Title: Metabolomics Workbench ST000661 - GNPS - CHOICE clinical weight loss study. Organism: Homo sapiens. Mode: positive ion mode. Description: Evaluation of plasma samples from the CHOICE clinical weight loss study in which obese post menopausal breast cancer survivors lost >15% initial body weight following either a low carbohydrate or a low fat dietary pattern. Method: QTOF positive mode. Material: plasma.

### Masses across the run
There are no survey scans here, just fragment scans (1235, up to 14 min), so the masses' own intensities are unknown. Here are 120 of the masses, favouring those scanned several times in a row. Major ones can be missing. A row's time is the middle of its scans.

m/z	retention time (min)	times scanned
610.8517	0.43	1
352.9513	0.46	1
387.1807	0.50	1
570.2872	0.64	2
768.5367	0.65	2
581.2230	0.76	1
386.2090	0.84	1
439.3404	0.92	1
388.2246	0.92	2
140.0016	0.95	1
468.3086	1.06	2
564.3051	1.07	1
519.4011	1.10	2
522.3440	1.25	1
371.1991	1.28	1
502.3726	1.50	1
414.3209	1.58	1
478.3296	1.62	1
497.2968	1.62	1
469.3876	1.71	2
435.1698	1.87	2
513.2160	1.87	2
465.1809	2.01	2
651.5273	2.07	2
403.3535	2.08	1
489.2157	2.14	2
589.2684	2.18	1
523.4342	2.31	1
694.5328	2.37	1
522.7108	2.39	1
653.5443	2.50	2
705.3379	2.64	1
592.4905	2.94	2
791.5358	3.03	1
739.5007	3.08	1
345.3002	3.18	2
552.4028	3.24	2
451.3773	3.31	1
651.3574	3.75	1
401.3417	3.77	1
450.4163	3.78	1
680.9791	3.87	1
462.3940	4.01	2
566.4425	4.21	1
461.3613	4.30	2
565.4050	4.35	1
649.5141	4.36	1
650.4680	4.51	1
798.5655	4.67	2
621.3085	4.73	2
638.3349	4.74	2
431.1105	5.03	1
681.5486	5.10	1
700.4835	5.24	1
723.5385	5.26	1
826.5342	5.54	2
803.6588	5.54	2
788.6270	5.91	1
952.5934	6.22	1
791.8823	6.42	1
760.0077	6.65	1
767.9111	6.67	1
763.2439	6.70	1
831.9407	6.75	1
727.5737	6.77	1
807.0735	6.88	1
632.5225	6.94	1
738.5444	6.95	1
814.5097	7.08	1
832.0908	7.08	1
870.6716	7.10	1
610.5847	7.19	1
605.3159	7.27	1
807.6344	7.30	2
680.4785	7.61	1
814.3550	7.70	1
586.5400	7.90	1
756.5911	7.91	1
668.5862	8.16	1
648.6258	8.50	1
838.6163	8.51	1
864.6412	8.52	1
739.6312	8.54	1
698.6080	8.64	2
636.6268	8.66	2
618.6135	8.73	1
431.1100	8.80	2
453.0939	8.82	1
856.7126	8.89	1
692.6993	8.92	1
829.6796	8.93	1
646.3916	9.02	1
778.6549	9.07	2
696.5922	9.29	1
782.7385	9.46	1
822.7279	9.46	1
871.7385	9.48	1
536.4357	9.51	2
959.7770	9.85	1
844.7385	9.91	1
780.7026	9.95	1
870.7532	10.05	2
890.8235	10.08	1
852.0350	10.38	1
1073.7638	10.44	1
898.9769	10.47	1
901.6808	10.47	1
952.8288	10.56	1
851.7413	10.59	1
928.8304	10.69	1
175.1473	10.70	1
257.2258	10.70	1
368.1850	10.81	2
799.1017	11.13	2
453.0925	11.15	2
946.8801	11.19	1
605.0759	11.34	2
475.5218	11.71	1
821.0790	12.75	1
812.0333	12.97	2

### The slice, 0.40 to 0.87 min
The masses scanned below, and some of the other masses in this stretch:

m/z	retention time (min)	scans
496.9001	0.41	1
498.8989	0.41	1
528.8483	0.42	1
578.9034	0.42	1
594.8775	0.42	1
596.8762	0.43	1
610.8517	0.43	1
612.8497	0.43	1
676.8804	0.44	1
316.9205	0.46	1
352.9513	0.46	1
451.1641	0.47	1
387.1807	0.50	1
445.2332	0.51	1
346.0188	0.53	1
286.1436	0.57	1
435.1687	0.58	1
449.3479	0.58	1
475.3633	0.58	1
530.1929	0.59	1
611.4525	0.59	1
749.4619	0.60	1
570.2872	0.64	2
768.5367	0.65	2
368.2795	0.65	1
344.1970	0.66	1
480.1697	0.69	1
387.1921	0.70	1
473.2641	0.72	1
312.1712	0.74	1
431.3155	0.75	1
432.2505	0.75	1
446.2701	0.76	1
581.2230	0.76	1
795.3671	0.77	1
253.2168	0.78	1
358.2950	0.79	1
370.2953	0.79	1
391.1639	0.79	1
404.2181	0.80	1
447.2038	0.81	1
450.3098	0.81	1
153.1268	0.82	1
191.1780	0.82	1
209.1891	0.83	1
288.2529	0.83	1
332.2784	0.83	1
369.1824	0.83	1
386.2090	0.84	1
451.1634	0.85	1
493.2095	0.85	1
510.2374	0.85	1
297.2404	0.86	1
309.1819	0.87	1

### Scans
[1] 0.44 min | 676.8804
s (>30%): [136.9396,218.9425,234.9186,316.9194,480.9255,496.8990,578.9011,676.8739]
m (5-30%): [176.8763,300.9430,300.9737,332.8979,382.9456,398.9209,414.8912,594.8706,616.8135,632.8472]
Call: Likely inorganic or metal-containing ion.

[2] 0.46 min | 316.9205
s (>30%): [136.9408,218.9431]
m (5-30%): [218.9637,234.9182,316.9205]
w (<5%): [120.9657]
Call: Likely salt cluster ion: C4H9O8PNaK2+.

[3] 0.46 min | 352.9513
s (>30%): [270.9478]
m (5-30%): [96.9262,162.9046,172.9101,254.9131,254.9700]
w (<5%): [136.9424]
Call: Likely inorganic or metal-containing ion.

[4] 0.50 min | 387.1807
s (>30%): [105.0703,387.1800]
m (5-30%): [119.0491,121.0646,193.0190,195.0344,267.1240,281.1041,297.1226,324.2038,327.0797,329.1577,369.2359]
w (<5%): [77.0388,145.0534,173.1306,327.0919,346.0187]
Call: Ion formula probably C22H27O6+. A better scan would help confirm this.
Peaks:
- 387.1800 precursor
- 267.1240 C14H19O5+
- 121.0646 C8H9O+
- 119.0491 C8H7O+
- 105.0703 C8H9+
- 77.0388 C6H5+
Structure candidates for C22H26O6 [M+H]+, most likely first:
- Cc1ccc(C2OC3COC(c4ccc(C)cc4)OC3C(C(O)CO)O2)cc1 0.30
- none of these 0.70

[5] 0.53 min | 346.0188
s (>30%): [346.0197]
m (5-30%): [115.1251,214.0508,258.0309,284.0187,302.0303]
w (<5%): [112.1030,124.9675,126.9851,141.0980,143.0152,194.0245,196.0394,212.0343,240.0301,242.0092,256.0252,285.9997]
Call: Likely metal adduct ion.

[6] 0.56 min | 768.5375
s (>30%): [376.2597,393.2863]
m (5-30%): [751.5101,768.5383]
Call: [2M+NH4]+ of C21H33N3O3; best candidate, uncertain: CC(C)(C)C(=O)Nc1cc(NC(=O)C(C)(C)C)cc(NC(=O)C(C)(C)C)c1. This ion alone may not settle the call.
Peaks:
- 768.5383 precursor
- 751.5101 C42H67N6O6+ loss of NH3
- 393.2863 C21H37N4O3+
- 376.2597 C21H34N3O3+

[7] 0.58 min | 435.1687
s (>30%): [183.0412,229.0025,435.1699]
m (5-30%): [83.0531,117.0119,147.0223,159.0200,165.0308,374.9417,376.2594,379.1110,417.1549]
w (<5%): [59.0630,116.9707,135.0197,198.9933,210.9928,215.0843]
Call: C19H33O7P2+; most likely C19H32O7P2 as [M+H]+. No structure assigned. A better scan would help confirm this.
Peaks:
- 435.1699 precursor
- 229.0025 C5H11O6P2+
- 165.0308 C5H10O4P+
- 159.0200 C6H8O3P+
Structure candidates for C19H32O7P2 [M+H]+, most likely first:
- CC(C)(C)c1ccc(OP2OCC(CO)(COP(O)O)CO2)c(C(C)(C)C)c1 (in silico) 0.16
- none of these 0.84

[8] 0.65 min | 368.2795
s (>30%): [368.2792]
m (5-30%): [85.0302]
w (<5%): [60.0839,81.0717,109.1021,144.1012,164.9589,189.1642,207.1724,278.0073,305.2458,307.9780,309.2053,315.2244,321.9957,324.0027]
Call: The ion is C21H38NO4+. A better scan would help confirm this.

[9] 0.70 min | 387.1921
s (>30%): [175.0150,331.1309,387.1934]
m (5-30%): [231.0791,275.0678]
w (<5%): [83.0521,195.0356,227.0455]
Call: Ion formula probably C21H27N2O5+. A better scan would help confirm this.
Peaks:
- 387.1934 precursor
- 331.1309 C17H19N2O5+ loss of C4H8
- 275.0678 C13H11N2O5+

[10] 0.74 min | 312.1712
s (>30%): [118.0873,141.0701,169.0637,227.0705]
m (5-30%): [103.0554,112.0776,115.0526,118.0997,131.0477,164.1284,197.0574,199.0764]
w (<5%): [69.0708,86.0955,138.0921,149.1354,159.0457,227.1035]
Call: By mass alone: 141.0701 C11H9+, 118.0873 C5H12NO2+.

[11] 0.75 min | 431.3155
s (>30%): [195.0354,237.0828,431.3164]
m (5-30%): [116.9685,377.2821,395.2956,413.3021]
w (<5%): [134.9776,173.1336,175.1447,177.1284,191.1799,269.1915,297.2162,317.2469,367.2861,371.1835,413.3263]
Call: Ion formula probably C27H43O4+. Much of the strong signal is not assigned to this ion.

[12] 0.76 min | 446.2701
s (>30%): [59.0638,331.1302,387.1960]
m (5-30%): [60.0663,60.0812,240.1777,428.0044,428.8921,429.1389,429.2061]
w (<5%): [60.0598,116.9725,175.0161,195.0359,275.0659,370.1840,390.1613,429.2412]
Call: Neutral losses: C3H9N to 387.1960. By mass alone: 60.0812 C3H10N+.

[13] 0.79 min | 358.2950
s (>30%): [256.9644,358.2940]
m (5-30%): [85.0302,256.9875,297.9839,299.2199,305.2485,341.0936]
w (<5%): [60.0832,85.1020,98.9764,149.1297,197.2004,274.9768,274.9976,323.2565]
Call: The ion is C20H40NO4+. A better scan would help confirm this.

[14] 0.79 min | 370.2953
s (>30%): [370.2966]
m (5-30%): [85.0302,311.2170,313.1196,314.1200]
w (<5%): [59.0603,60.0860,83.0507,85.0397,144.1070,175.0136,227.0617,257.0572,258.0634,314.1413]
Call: Ion formula probably C21H40NO4+. A better scan would help confirm this.

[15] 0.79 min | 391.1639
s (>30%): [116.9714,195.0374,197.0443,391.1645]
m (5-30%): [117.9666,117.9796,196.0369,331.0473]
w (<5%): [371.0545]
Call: Ion formula probably C21H24N2NaO4+. This ion alone may not settle the call.
Peaks:
- 391.1645 precursor
- 197.0443 C10H8NNaO2+•
- 196.0369 C10H7NNaO2+
- 195.0374 C6H8N2NaO4+

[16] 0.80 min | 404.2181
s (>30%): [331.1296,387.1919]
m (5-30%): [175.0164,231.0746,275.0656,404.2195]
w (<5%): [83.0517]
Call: Likely metal adduct ion.

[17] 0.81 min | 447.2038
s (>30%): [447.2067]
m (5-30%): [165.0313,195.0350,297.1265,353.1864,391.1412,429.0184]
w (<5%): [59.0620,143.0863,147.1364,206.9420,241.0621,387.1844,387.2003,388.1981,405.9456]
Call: Neutral losses: C4H8 to 391.1412. By mass alone: 143.0863 C11H11+.

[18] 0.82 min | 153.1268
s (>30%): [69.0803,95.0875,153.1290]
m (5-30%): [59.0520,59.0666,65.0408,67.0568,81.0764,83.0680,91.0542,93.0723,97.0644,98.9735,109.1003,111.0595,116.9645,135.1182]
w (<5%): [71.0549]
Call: Neutral losses: C4H8 to 97.0644.

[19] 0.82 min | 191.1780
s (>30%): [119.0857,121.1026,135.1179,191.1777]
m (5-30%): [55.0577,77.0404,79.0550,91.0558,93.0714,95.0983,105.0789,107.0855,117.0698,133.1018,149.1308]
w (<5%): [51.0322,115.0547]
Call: Neutral losses: C3H6 to 149.1308. By mass alone: 119.0857 C9H11+, 107.0855 C8H11+.

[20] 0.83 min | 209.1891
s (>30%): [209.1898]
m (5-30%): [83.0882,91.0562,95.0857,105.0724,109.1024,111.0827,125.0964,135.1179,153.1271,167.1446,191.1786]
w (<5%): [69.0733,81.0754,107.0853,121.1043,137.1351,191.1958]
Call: C14H25O+; most likely C14H24O as [M+H]+. No structure assigned.

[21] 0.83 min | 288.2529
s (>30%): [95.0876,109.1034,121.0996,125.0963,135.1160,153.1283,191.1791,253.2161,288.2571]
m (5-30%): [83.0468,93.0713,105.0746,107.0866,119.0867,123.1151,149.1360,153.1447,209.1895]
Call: Neutral losses: H2O + NH3 to 253.2161. Tentative formulas, best first: C16H34NO3+ 0.75. If C16H34NO3+: fragment formulas: 253.2161 C16H29O2+, 209.1895 C14H25O+, 191.1791 C14H23+, 153.1283 C10H17O+, 135.1160 C10H15+, 125.0963 C8H13O+.

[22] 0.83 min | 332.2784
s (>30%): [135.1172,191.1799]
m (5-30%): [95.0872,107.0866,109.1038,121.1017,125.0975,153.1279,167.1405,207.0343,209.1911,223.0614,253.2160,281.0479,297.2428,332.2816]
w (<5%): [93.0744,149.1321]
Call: The ion is C18H38NO4+. A better scan would help confirm this.

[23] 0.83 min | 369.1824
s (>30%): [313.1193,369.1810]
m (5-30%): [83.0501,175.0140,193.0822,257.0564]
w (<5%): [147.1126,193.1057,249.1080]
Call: Ion formula probably C21H25N2O4+.
Peaks:
- 369.1810 precursor
- 313.1193 C17H17N2O4+ loss of C4H8
- 257.0564 C13H9N2O4+
- 83.0501 C5H7O+

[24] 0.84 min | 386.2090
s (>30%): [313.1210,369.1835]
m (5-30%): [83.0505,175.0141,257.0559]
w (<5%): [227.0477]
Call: Ion formula probably C19H33NO5P+.
Peaks:
- 369.1835 C19H30O5P+ loss of NH3
- 313.1210 C15H22O5P+ loss of C4H11N
- 257.0559 C11H14O5P+
- 227.0477 C10H12O4P+

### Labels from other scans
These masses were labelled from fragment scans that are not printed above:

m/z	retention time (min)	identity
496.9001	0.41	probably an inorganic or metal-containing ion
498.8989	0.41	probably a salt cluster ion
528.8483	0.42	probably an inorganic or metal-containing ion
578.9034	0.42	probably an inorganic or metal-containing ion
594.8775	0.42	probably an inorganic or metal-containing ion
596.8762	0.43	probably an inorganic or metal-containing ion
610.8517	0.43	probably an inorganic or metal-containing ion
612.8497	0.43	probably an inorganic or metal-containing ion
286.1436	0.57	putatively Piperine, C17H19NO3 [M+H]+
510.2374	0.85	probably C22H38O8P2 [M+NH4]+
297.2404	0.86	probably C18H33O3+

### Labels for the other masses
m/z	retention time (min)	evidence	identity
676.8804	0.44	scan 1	probably an inorganic or metal-containing ion
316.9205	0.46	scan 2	probably a salt cluster ion
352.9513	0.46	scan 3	probably an inorganic or metal-containing ion
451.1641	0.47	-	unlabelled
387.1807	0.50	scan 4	tentatively C22H27O6+
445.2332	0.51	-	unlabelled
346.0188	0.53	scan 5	probably a metal adduct ion
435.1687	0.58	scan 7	probably C19H32O7P2 [M+H]+
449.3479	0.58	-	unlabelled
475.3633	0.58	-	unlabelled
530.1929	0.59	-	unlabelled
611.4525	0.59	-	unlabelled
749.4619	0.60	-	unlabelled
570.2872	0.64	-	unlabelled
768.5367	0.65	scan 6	tentatively CC(C)(C)C(=O)Nc1cc(NC(=O)C(C)(C)C)cc(NC(=O)C(C)(C)C)c1, C21H33N3O3 [2M+NH4]+, usually a lab contaminant
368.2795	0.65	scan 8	probably C21H38NO4+
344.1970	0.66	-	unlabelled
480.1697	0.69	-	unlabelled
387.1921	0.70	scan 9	tentatively C21H27N2O5+
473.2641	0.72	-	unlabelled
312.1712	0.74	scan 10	unlabelled
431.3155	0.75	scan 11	tentatively C27H43O4+ (the spectrum may be mixed)
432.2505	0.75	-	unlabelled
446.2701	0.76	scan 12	unlabelled
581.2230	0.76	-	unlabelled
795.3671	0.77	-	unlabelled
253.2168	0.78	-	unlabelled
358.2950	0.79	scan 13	probably C20H40NO4+
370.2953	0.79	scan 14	tentatively C21H40NO4+
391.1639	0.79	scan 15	tentatively C21H24N2NaO4+
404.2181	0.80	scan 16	probably a metal adduct ion
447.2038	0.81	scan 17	unlabelled
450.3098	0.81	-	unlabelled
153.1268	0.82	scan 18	unlabelled
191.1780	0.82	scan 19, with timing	probably [M+H-H2O]+ of the molecule that gives 209.1891 (C14H24O)
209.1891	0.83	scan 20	probably C14H24O [M+H]+
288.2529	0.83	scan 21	unlabelled
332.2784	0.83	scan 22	probably C18H38NO4+
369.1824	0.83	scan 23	tentatively C21H25N2O4+
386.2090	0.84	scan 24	tentatively C19H33NO5P+
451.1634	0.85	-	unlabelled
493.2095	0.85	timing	probably [M+H]+ of the molecule that gives 510.2374 (C22H38O8P2)
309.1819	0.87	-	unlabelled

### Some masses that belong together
- At 0.83 min, 2 masses probably come from one molecule, C14H24O: 209.1891 [M+H]+ and 191.1780 [M+H-H2O]+.
- At 0.85 min, 2 masses probably come from one molecule, C22H38O8P2: 510.2374 [M+NH4]+ and 493.2095 [M+H]+.